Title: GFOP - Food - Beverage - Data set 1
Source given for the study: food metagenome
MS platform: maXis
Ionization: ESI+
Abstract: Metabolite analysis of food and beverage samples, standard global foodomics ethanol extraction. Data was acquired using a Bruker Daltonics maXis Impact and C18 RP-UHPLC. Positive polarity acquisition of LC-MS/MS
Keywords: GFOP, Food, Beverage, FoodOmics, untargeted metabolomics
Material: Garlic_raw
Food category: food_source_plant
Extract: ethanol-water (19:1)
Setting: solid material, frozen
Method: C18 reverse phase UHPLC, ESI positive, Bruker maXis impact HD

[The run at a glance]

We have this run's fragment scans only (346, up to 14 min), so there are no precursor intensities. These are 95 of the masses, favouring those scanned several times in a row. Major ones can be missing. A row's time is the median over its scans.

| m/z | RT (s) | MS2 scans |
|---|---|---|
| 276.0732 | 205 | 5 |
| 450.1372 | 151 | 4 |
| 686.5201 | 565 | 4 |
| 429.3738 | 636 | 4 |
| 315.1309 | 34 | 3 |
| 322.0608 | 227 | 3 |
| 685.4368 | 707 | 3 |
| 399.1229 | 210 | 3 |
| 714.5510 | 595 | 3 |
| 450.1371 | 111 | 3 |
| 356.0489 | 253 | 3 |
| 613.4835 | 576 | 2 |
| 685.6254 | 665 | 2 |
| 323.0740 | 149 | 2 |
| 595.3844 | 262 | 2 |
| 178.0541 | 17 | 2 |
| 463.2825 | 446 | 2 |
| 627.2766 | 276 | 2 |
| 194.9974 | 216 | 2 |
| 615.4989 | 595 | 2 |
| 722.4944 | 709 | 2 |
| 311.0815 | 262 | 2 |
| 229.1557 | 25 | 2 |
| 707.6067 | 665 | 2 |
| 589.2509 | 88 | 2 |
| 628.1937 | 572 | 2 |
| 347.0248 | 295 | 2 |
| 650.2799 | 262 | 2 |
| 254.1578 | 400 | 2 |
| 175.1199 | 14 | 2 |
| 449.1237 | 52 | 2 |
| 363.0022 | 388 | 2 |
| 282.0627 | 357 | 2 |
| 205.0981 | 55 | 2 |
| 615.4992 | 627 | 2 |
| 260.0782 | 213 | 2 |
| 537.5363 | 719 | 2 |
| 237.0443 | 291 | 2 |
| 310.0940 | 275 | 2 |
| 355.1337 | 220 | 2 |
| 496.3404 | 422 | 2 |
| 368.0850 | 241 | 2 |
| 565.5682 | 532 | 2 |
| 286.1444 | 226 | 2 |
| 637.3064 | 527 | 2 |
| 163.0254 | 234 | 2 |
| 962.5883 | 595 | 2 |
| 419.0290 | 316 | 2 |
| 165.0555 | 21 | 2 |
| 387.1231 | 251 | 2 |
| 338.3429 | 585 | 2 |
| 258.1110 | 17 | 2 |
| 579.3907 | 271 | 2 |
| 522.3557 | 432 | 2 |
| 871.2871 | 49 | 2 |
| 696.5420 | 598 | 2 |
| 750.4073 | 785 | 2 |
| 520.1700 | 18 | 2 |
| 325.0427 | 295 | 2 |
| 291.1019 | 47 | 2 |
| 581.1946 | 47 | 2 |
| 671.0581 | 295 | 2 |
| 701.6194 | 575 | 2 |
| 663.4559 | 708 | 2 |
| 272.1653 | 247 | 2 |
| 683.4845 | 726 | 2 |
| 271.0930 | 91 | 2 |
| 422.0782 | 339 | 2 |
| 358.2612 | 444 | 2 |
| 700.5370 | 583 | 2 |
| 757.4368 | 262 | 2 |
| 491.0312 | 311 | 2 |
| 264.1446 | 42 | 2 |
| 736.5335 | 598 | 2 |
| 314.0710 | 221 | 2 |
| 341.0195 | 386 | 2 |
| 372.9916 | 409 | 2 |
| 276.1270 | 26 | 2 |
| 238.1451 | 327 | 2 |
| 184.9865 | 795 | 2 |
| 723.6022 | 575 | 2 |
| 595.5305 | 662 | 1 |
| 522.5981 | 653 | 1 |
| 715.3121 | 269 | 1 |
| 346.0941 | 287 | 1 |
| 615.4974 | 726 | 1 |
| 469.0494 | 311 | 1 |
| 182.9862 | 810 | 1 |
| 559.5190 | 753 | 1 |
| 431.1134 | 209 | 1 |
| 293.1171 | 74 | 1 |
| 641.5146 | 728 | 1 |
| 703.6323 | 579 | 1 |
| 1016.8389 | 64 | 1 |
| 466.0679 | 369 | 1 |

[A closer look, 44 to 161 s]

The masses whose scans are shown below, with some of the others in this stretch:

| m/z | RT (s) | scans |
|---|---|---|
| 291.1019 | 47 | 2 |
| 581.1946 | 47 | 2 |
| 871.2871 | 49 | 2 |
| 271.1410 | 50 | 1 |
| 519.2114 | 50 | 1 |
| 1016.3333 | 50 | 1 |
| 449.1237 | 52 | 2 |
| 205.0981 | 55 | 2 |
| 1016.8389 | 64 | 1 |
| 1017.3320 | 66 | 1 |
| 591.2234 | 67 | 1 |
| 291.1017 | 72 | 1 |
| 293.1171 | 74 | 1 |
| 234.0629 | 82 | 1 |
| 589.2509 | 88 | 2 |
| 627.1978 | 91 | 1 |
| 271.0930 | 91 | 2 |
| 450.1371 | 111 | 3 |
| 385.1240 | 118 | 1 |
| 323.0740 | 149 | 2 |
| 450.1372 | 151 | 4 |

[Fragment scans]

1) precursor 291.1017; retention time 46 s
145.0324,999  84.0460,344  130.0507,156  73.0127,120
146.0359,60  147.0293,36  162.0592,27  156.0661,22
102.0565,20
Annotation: Neutral formula C11H18N2O5S ([M+H]+); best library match Glutamyl-S-allylcysteine, SMILES C=CCSCC(NC(=O)CCC(N)C(=O)O)C(=O)O. Belongs to Organic acids and derivatives > Carboxylic acids and derivatives.
Assigned peaks:
- m/z 162.0592 C6H12NO2S+ from *NC(CSCC=C)C(=O)O
- m/z 156.0661 C7H10NO3+
- m/z 145.0324 C6H9O2S+ from *C(CSCC=C)C(=O)O
- m/z 130.0507 C5H8NO3+ from *C(=O)CCC(N)C(=O)O
- m/z 84.0460 C4H6NO+

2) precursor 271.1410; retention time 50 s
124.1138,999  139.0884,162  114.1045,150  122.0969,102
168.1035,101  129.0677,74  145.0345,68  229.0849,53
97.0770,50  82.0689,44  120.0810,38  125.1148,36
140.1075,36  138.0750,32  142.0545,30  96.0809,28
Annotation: Small ions: 139.0884 C7H11N2O+, 122.0969 C8H12N+, 97.0770 C5H9N2+. Formula candidates: C11H19N4O4+ 0.48. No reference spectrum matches.

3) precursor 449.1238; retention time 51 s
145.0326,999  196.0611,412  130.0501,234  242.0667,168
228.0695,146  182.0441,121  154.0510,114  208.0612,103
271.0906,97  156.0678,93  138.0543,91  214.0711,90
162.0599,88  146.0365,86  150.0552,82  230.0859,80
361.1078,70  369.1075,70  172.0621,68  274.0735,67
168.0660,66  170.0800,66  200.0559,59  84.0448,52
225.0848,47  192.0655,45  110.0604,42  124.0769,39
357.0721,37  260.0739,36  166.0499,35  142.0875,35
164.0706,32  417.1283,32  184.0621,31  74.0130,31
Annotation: Small ions: 130.0501 C5H8NO3+, 84.0448 C4H6NO+. Formula: undetermined. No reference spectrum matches.

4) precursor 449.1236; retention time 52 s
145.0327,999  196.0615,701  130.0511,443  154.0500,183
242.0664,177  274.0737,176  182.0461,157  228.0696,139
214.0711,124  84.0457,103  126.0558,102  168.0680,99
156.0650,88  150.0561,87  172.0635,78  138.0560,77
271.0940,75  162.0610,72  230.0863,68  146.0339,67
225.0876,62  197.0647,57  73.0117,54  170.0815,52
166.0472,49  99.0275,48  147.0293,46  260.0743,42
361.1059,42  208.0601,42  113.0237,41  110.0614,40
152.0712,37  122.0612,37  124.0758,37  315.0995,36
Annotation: Small ions: 130.0511 C5H8NO3+, 84.0457 C4H6NO+. Formula: undetermined. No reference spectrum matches.

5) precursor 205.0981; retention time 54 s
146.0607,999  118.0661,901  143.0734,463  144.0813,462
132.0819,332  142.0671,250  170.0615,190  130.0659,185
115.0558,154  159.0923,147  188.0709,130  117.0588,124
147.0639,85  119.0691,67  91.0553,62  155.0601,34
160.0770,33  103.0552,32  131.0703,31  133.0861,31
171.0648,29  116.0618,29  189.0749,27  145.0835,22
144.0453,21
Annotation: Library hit: Tryptophan; C11H12N2O2; [M+H]+; NC(Cc1c[nH]c2ccccc12)C(=O)O. Compound class: Organoheterocyclic compounds / Indoles and derivatives.
Assigned peaks:
- m/z 188.0709 C11H10NO2+
- m/z 170.0615 C11H8NO+
- m/z 159.0923 C10H11N2+ tryptophan immonium
- m/z 146.0607 C9H8NO+
- m/z 144.0813 C10H10N+
- m/z 143.0734 C10H9N+•
- m/z 142.0671 C10H8N+
- m/z 132.0819 C9H10N+ from *Cc1c[nH]c2ccccc12
- m/z 130.0659 C9H8N+ indolylmethyl (quinolinium)
- m/z 118.0661 C8H8N+ from *c1c[nH]c2ccccc12
- m/z 117.0588 C8H7N+•
- m/z 115.0558 C9H7+
- m/z 91.0553 C7H7+

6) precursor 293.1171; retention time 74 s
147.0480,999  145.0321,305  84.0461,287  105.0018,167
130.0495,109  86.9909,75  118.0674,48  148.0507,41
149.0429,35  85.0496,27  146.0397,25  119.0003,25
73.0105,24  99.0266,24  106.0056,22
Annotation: Likely CCCSCC(NC(=O)CCC(N)C(=O)O)C(=O)O (C11H20N2O5S, [M+H]+). Likely class: Carboxylic acids and derivatives.
Possible structures for C11H20N2O5S [M+H]+ (probability):
- CCCSCC(NC(=O)CCC(N)C(=O)O)C(=O)O 73%
- other 27%
Assigned peaks:
- m/z 147.0480 C6H11O2S+ from *C(CSCCC)C(=O)O
- m/z 145.0321 C6H9O2S+
- m/z 130.0495 C5H8NO3+ from *C(=O)CCC(N)C(=O)O
- m/z 105.0018 C3H5O2S+
- m/z 86.9909 C3H3OS+
- m/z 84.0461 C4H6NO+

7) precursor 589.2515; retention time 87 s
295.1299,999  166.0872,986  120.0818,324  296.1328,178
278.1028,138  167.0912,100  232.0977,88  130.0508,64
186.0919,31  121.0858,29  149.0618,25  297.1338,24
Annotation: Composition C28H37N4O10+; not identified further. Likely class: Carboxylic acids and derivatives.
Assigned peaks:
- m/z 295.1299 C14H19N2O5+
- m/z 232.0977 C13H14NO3+
- m/z 166.0872 C9H12NO2+
- m/z 130.0508 C5H8NO3+
- m/z 120.0818 C8H10N+

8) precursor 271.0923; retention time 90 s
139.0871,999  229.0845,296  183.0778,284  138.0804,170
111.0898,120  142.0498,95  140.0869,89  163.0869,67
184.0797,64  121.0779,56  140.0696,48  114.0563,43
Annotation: Formula candidates: C11H15N2O6+ 0.42. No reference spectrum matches.

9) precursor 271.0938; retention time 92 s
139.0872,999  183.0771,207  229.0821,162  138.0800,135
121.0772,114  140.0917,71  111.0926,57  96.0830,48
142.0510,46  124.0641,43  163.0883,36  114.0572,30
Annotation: Formula candidates: C11H15N2O6+ 0.81. If right, neutral C11H14N2O6, [M+H]+. Under C11H15N2O6+: peaks explained: 229.0821 C9H13N2O5+, 183.0771 C8H11N2O3+, 142.0510 C6H8NO3+, 139.0872 C7H11N2O+, 121.0772 C7H9N2+, 111.0926 C6H11N2+. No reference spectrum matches.

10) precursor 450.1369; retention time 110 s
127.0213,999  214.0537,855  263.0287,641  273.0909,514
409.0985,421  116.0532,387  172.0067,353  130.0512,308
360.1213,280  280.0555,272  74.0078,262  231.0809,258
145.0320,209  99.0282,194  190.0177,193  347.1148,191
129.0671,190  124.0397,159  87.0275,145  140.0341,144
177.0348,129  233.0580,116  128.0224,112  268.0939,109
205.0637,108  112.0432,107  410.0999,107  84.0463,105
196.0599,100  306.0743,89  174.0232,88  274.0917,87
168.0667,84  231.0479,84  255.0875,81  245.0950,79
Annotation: Likely formula C17H27N3O7S2 ([M+H]+, ion C17H28N3O7S2+). Likely class: Carboxylic acids and derivatives.
Possible structures for C17H27N3O7S2 [M+H]+ (probability):
- C=CCSCC(NC(=O)CCC(N)C(=O)O)C(=O)NC(C[S+]([O-])CC=C)C(=O)O (in silico) 13%
- other 87%
Assigned peaks:
- m/z 409.0985 C14H23N3O7S2+•
- m/z 360.1213 C15H24N2O4S2+•
- m/z 347.1148 C13H21N3O6S+•
- m/z 306.0743 C14H16N3OS2+
- m/z 273.0909 C11H17N2O4S+
- m/z 263.0287 C6H15O7S2+
- m/z 233.0580 C11H9N2O4+
- m/z 214.0537 C9H12NO3S+
- m/z 205.0637 C13H7N3+•
- m/z 190.0177 C6H8NO4S+
- m/z 174.0232 C6H8NO3S+
- m/z 172.0067 C6H6NO3S+
- m/z 168.0667 C8H10NO3+
- m/z 145.0320 C6H9O2S+
- m/z 140.0341 C6H6NO3+
- m/z 130.0512 C5H8NO3+
- m/z 129.0671 C5H9N2O2+
- m/z 127.0213 C6H7OS+
- m/z 124.0397 C6H6NO2+
- m/z 116.0532 C5H10NS+
- m/z 87.0275 C4H7S+

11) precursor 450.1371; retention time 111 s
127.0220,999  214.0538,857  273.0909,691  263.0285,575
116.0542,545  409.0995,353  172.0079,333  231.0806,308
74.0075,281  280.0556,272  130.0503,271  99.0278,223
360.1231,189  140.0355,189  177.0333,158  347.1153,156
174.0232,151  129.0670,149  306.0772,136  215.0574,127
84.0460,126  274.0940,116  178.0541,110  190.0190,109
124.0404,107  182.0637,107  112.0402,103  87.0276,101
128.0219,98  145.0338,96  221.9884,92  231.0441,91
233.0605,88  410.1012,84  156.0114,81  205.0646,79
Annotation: Likely formula C17H27N3O7S2 ([M+H]+, ion C17H28N3O7S2+). Likely class: Carboxylic acids and derivatives.
Possible structures for C17H27N3O7S2 [M+H]+ (probability):
- C=CCSCC(NC(=O)CCC(N)C(=O)O)C(=O)NC(C[S+]([O-])CC=C)C(=O)O (in silico) 13%
- other 87%
Assigned peaks:
- m/z 409.0995 C14H23N3O7S2+•
- m/z 360.1231 C14H22N3O6S+
- m/z 347.1153 C13H21N3O6S+•
- m/z 306.0772 C10H16N3O6S+
- m/z 273.0909 C11H17N2O4S+
- m/z 263.0285 C6H15O7S2+
- m/z 214.0538 C9H12NO3S+
- m/z 190.0190 C6H8NO4S+
- m/z 182.0637 C9H12NOS+
- m/z 178.0541 C6H12NO3S+
- m/z 174.0232 C6H8NO3S+
- m/z 172.0079 C6H6NO3S+
- m/z 156.0114 C6H6NO2S+
- m/z 145.0338 C6H9O2S+
- m/z 140.0355 C6H6NO3+
- m/z 130.0503 C5H8NO3+
- m/z 129.0670 C5H9N2O2+
- m/z 127.0220 C6H7OS+
- m/z 124.0404 C6H6NO2+
- m/z 116.0542 C5H10NS+
- m/z 112.0402 C5H6NO2+
- m/z 99.0278 C5H7S+
- m/z 87.0276 C4H7S+
- m/z 84.0460 C4H6NO+
- m/z 74.0075 C2H4NS+

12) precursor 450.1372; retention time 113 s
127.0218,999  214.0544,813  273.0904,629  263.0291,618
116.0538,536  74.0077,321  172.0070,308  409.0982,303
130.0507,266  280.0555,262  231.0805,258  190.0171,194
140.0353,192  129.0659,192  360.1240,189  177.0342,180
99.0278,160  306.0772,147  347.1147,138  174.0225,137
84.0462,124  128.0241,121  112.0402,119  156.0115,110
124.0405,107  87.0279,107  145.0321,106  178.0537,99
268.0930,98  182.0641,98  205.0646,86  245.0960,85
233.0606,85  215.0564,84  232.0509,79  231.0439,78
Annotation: Likely formula C17H27N3O7S2 ([M+H]+, ion C17H28N3O7S2+). Likely class: Carboxylic acids and derivatives.
Possible structures for C17H27N3O7S2 [M+H]+ (probability):
- C=CCSCC(NC(=O)CCC(N)C(=O)O)C(=O)NC(C[S+]([O-])CC=C)C(=O)O (in silico) 13%
- other 87%
Assigned peaks:
- m/z 409.0982 C14H23N3O7S2+•
- m/z 360.1240 C14H22N3O6S+
- m/z 347.1147 C13H21N3O6S+•
- m/z 306.0772 C10H16N3O6S+
- m/z 263.0291 C9H13NO4S2+•
- m/z 245.0960 C10H17N2O3S+
- m/z 214.0544 C9H12NO3S+
- m/z 190.0171 C6H8NO4S+
- m/z 182.0641 C9H12NOS+
- m/z 178.0537 C6H12NO3S+
- m/z 174.0225 C6H8NO3S+
- m/z 172.0070 C6H6NO3S+
- m/z 156.0115 C6H6NO2S+
- m/z 145.0321 C6H9O2S+
- m/z 140.0353 C6H6NO3+
- m/z 130.0507 C5H8NO3+
- m/z 129.0659 C5H9N2O2+
- m/z 127.0218 C6H7OS+
- m/z 124.0405 C6H6NO2+
- m/z 116.0538 C5H10NS+
- m/z 112.0402 C5H6NO2+
- m/z 99.0278 C5H7S+
- m/z 87.0279 C4H7S+

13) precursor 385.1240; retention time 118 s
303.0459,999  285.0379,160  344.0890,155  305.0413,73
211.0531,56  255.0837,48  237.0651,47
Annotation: Formula candidates: C16H21N2O9+ 0.17. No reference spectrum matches.

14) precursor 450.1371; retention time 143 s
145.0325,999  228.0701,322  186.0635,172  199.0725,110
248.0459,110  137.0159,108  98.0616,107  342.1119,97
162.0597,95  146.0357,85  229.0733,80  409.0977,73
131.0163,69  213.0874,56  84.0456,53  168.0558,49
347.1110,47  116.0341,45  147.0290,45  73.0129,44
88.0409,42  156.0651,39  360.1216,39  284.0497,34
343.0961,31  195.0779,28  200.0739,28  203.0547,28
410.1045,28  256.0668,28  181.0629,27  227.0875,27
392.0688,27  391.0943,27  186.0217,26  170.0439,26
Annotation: Likely formula C17H27N3O7S2 ([M+H]+, ion C17H28N3O7S2+). Likely class: Carboxylic acids and derivatives.
Possible structures for C17H27N3O7S2 [M+H]+ (probability):
- C=CCSCC(NC(=O)CCC(N)C(=O)NC(C[S+]([O-])CC=C)C(=O)O)C(=O)O (in silico) 17%
- CC=CSCC(NC(=O)C(CS(=O)C=CC)NC(=O)CCC(N)C(=O)O)C(=O)O 7%
- other 76%
Assigned peaks:
- m/z 347.1110 C14H23N2O4S2+
- m/z 342.1119 C14H20N3O5S+
- m/z 248.0459 C8H12N2O5S+•
- m/z 228.0701 C10H14NO3S+
- m/z 213.0874 C9H13N2O4+
- m/z 199.0725 C8H11N2O4+
- m/z 186.0635 C7H10N2O4+•
- m/z 168.0558 C10H6N3+
- m/z 162.0597 C6H12NO2S+
- m/z 147.0290 C5H7O5+
- m/z 145.0325 C6H9O2S+
- m/z 131.0163 C5H7O2S+
- m/z 116.0341 C4H6NO3+
- m/z 98.0616 C5H8NO+
- m/z 88.0409 C3H6NO2+
- m/z 84.0456 C4H6NO+

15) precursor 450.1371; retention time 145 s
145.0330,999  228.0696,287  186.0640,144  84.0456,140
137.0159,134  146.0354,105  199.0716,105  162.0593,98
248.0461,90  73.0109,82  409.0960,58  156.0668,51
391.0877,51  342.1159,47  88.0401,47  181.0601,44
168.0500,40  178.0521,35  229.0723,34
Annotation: Likely formula C17H27N3O7S2 ([M+H]+, ion C17H28N3O7S2+). Likely class: Carboxylic acids and derivatives.
Possible structures for C17H27N3O7S2 [M+H]+ (probability):
- C=CCSCC(NC(=O)CCC(N)C(=O)NC(C[S+]([O-])CC=C)C(=O)O)C(=O)O (in silico) 17%
- CC=CSCC(NC(=O)C(CS(=O)C=CC)NC(=O)CCC(N)C(=O)O)C(=O)O 7%
- other 76%
Assigned peaks:
- m/z 391.0877 C16H23O7S2+
- m/z 228.0696 C10H14NO3S+
- m/z 199.0716 C8H11N2O4+
- m/z 186.0640 C7H10N2O4+•
- m/z 168.0500 C8H10NOS+
- m/z 162.0593 C6H12NO2S+
- m/z 156.0668 C7H10NO3+
- m/z 145.0330 C6H9O2S+
- m/z 88.0401 C3H6NO2+
- m/z 84.0456 C4H6NO+
- m/z 73.0109 C3H5S+

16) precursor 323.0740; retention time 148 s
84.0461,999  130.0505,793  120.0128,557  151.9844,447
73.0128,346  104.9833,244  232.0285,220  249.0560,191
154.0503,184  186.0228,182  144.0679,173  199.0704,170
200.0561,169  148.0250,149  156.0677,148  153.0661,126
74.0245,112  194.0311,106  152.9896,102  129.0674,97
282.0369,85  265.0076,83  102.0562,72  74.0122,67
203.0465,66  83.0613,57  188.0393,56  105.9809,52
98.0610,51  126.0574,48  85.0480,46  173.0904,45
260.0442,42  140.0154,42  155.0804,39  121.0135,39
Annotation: Tentatively gamma-glutamyl-S-allylmercaptocysteine, C=CCSSCC(NC(=O)CCC(N)C(=O)O)C(=O)O (C11H18N2O5S2, [M+H]+). Likely class: Carboxylic acids and derivatives.
Possible structures for C11H18N2O5S2 [M+H]+ (probability):
- gamma-glutamyl-S-allylmercaptocysteine, C=CCSSCC(NC(=O)CCC(N)C(=O)O)C(=O)O 68%
- other 32%
Assigned peaks:
- m/z 260.0442 C10H14NO3S2+
- m/z 249.0560 C8H13N2O5S+
- m/z 232.0285 C8H10NO5S+
- m/z 194.0311 C6H12NO2S2+
- m/z 188.0393 C7H10NO3S+
- m/z 186.0228 C7H8NO3S+
- m/z 154.0503 C7H8NO3+
- m/z 153.0661 C7H9N2O2+
- m/z 151.9844 C3H6NO2S2+
- m/z 144.0679 C9H8N2+•
- m/z 130.0505 C5H8NO3+
- m/z 129.0674 C5H9N2O2+
- m/z 120.0128 C3H6NO2S+
- m/z 102.0562 C4H8NO2+
- m/z 98.0610 C5H8NO+
- m/z 84.0461 C4H6NO+
- m/z 83.0613 C4H7N2+
- m/z 74.0245 C2H4NO2+

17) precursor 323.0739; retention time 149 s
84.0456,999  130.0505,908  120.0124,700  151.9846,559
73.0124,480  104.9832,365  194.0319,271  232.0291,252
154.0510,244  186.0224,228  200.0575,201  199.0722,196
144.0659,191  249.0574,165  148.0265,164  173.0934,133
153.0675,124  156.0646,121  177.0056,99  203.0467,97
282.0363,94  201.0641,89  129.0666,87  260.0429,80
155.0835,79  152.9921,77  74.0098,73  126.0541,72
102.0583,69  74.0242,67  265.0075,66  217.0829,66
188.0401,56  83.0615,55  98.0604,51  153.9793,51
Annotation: Tentatively gamma-glutamyl-S-allylmercaptocysteine, C=CCSSCC(NC(=O)CCC(N)C(=O)O)C(=O)O (C11H18N2O5S2, [M+H]+). Likely class: Carboxylic acids and derivatives.
Possible structures for C11H18N2O5S2 [M+H]+ (probability):
- gamma-glutamyl-S-allylmercaptocysteine, C=CCSSCC(NC(=O)CCC(N)C(=O)O)C(=O)O 68%
- other 32%
Assigned peaks:
- m/z 260.0429 C10H14NO3S2+
- m/z 232.0291 C8H10NO5S+
- m/z 199.0722 C8H11N2O4+
- m/z 194.0319 C6H12NO2S2+
- m/z 188.0401 C7H10NO3S+
- m/z 186.0224 C7H8NO3S+
- m/z 177.0056 C6H9O2S2+
- m/z 173.0934 C7H13N2O3+
- m/z 155.0835 C7H11N2O2+
- m/z 154.0510 C7H8NO3+
- m/z 153.9793 C6H4NS2+
- m/z 153.0675 C7H9N2O2+
- m/z 151.9846 C3H6NO2S2+
- m/z 148.0265 C5H10NS2+
- m/z 144.0659 C6H10NO3+
- m/z 130.0505 C5H8NO3+
- m/z 129.0666 C5H9N2O2+
- m/z 120.0124 C3H6NO2S+
- m/z 98.0604 C5H8NO+
- m/z 84.0456 C4H6NO+
- m/z 83.0615 C4H7N2+
- m/z 74.0242 C2H4NO2+

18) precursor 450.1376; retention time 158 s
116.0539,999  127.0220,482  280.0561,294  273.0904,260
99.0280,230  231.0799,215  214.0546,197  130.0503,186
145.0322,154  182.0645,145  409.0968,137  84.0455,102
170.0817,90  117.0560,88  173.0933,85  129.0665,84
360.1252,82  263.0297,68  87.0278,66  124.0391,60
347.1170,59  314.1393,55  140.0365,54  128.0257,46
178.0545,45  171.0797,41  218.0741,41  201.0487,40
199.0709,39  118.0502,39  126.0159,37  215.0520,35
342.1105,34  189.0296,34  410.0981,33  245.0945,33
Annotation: [M+H]+ of C17H27N3O7S2; a weak lead is CC=CSCC(NC(=O)CCC(N)C(=O)O)C(=O)NC(CS(=O)C=CC)C(=O)O or something close to it. Likely class: Carboxylic acids and derivatives.
Assigned peaks:
- m/z 409.0968 C14H23N3O7S2+•
- m/z 347.1170 C15H23O7S+
- m/z 231.0799 C9H15N2O3S+
- m/z 214.0546 C9H12NO3S+
- m/z 182.0645 C9H12NOS+
- m/z 178.0545 C6H12NO3S+
- m/z 173.0933 C7H13N2O3+
- m/z 170.0817 C8H12NO3+
- m/z 145.0322 C6H9O2S+
- m/z 130.0503 C5H8NO3+
- m/z 129.0665 C5H9N2O2+
- m/z 127.0220 C6H7OS+
- m/z 124.0391 C6H6NO2+
- m/z 116.0539 C5H10NS+
- m/z 99.0280 C5H7S+
- m/z 87.0278 C4H7S+
- m/z 84.0455 C4H6NO+

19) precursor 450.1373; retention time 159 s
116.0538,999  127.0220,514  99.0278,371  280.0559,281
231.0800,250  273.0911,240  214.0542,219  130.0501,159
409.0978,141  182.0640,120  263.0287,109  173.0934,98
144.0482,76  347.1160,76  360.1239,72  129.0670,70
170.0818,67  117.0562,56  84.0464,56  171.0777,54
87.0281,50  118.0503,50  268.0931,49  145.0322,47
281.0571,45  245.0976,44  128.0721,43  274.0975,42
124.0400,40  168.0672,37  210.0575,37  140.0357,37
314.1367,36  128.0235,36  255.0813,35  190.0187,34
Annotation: [M+H]+ of C17H27N3O7S2; a weak lead is CC=CSCC(NC(=O)CCC(N)C(=O)O)C(=O)NC(CS(=O)C=CC)C(=O)O or something close to it. Likely class: Carboxylic acids and derivatives.
Assigned peaks:
- m/z 409.0978 C14H23N3O7S2+•
- m/z 360.1239 C14H22N3O6S+
- m/z 274.0975 C8H20NO7S+
- m/z 273.0911 C11H17N2O4S+
- m/z 263.0287 C6H15O7S2+
- m/z 245.0976 C10H17N2O3S+
- m/z 231.0800 C9H15N2O3S+
- m/z 214.0542 C9H12NO3S+
- m/z 182.0640 C9H12NOS+
- m/z 173.0934 C7H13N2O3+
- m/z 171.0777 C7H11N2O3+
- m/z 170.0818 C8H12NO3+
- m/z 145.0322 C6H9O2S+
- m/z 144.0482 C6H10NOS+
- m/z 130.0501 C5H8NO3+
- m/z 129.0670 C5H9N2O2+
- m/z 128.0721 C6H10NO2+
- m/z 127.0220 C6H7OS+
- m/z 118.0503 C4H8NO3+
- m/z 116.0538 C5H10NS+
- m/z 99.0278 C5H7S+

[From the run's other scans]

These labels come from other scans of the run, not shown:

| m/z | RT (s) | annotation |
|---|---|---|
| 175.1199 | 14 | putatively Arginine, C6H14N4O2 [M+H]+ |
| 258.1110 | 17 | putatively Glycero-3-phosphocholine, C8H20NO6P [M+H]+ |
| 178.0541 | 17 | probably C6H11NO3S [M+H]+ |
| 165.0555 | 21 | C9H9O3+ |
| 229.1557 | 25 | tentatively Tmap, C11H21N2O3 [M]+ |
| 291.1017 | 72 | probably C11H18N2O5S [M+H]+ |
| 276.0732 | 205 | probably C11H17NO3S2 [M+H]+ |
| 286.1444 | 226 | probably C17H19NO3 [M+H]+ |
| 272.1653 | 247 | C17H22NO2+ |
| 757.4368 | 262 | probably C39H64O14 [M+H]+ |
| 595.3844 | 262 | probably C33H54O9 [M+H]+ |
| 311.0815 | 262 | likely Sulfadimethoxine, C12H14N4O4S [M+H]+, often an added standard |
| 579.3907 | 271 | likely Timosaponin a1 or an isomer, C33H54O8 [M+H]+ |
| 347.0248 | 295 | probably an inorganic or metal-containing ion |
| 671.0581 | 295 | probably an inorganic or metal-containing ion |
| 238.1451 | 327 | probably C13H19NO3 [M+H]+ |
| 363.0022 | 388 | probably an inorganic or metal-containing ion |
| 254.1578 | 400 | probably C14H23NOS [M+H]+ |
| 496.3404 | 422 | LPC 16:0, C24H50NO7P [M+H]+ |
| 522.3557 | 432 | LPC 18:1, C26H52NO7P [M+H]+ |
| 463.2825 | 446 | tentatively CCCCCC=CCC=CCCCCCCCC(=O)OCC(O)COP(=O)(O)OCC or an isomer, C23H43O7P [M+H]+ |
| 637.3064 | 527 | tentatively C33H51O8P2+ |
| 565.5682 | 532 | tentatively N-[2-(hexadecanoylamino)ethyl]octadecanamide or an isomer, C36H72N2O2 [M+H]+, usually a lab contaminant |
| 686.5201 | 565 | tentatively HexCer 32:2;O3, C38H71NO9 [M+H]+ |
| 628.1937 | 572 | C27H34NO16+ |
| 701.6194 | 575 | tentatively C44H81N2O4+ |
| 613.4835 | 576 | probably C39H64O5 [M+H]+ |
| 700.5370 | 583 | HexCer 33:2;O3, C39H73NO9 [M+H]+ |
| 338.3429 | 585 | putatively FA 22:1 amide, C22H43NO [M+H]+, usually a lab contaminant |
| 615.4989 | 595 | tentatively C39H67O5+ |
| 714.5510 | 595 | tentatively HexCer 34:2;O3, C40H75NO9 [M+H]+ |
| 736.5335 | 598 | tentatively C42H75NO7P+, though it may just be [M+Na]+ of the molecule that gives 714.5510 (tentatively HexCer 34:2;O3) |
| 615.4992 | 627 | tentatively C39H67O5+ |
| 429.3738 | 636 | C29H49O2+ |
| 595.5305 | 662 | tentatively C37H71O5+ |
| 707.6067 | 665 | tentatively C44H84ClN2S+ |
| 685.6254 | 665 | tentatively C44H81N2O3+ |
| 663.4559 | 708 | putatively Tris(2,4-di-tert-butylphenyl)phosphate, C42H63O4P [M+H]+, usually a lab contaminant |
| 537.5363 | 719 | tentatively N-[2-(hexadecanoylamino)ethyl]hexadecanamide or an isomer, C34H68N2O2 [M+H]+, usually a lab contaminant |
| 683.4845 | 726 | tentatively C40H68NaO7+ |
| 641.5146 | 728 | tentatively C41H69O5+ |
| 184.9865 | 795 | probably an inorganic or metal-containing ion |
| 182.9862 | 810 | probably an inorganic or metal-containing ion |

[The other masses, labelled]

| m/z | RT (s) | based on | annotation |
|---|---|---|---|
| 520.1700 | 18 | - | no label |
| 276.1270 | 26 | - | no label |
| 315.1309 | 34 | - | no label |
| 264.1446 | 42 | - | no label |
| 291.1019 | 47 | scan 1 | putatively Glutamyl-S-allylcysteine, C11H18N2O5S [M+H]+ |
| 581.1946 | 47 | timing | probably [2M+H]+ of the molecule that gives 291.1019 (putatively Glutamyl-S-allylcysteine) |
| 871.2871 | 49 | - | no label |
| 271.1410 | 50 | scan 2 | no label |
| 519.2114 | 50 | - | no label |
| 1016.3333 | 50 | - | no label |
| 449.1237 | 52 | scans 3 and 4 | no label |
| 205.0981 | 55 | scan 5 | putatively Tryptophan, C11H12N2O2 [M+H]+ |
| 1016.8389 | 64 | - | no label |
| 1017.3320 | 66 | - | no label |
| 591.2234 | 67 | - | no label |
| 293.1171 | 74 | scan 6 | likely CCCSCC(NC(=O)CCC(N)C(=O)O)C(=O)O, C11H20N2O5S [M+H]+ |
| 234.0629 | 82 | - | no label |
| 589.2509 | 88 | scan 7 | C28H37N4O10+ |
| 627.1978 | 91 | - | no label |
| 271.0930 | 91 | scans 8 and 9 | no label |
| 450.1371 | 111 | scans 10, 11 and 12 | probably C17H27N3O7S2 [M+H]+ |
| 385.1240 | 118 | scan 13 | no label |
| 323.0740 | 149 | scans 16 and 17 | tentatively gamma-glutamyl-S-allylmercaptocysteine, C11H18N2O5S2 [M+H]+ |
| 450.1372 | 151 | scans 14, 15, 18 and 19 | tentatively CC=CSCC(NC(=O)CCC(N)C(=O)O)C(=O)NC(CS(=O)C=CC)C(=O)O or an isomer, C17H27N3O7S2 [M+H]+ |
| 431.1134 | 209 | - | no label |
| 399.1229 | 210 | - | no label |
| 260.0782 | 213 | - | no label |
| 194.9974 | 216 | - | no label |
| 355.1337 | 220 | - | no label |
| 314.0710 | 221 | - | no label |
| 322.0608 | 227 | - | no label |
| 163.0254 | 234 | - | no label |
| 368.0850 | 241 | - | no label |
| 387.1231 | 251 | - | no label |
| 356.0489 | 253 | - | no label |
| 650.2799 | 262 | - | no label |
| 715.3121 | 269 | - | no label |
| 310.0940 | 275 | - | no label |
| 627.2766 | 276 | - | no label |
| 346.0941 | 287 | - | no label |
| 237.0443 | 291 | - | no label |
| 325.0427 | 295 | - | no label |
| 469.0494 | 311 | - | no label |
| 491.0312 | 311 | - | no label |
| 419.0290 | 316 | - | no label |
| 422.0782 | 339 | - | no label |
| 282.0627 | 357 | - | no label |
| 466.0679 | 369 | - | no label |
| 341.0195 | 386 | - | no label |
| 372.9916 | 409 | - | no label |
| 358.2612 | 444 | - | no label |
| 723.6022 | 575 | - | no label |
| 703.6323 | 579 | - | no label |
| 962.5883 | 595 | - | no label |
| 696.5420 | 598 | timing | probably [M+H-H2O]+ of the molecule that gives 714.5510 (tentatively HexCer 34:2;O3) |
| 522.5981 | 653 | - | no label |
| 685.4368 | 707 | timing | probably [M+Na]+ of the molecule that gives 663.4559 (putatively Tris(2,4-di-tert-butylphenyl)phosphate), usually a lab contaminant |
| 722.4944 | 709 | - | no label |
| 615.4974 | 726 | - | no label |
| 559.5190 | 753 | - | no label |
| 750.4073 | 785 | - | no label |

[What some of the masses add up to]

- At 47 s, 2 masses probably come from one molecule, putatively Glutamyl-S-allylcysteine (C11H18N2O5S): 291.1019 [M+H]+ and 581.1946 [2M+H]+.
- At 595 s, 2 masses probably come from one molecule, tentatively HexCer 34:2;O3 (C40H75NO9): 714.5510 [M+H]+ and 696.5420 [M+H-H2O]+.
- At 708 s, 2 masses probably come from one molecule, putatively Tris(2,4-di-tert-butylphenyl)phosphate (C42H63O4P), usually a lab contaminant: 663.4559 [M+H]+ and 685.4368 [M+Na]+.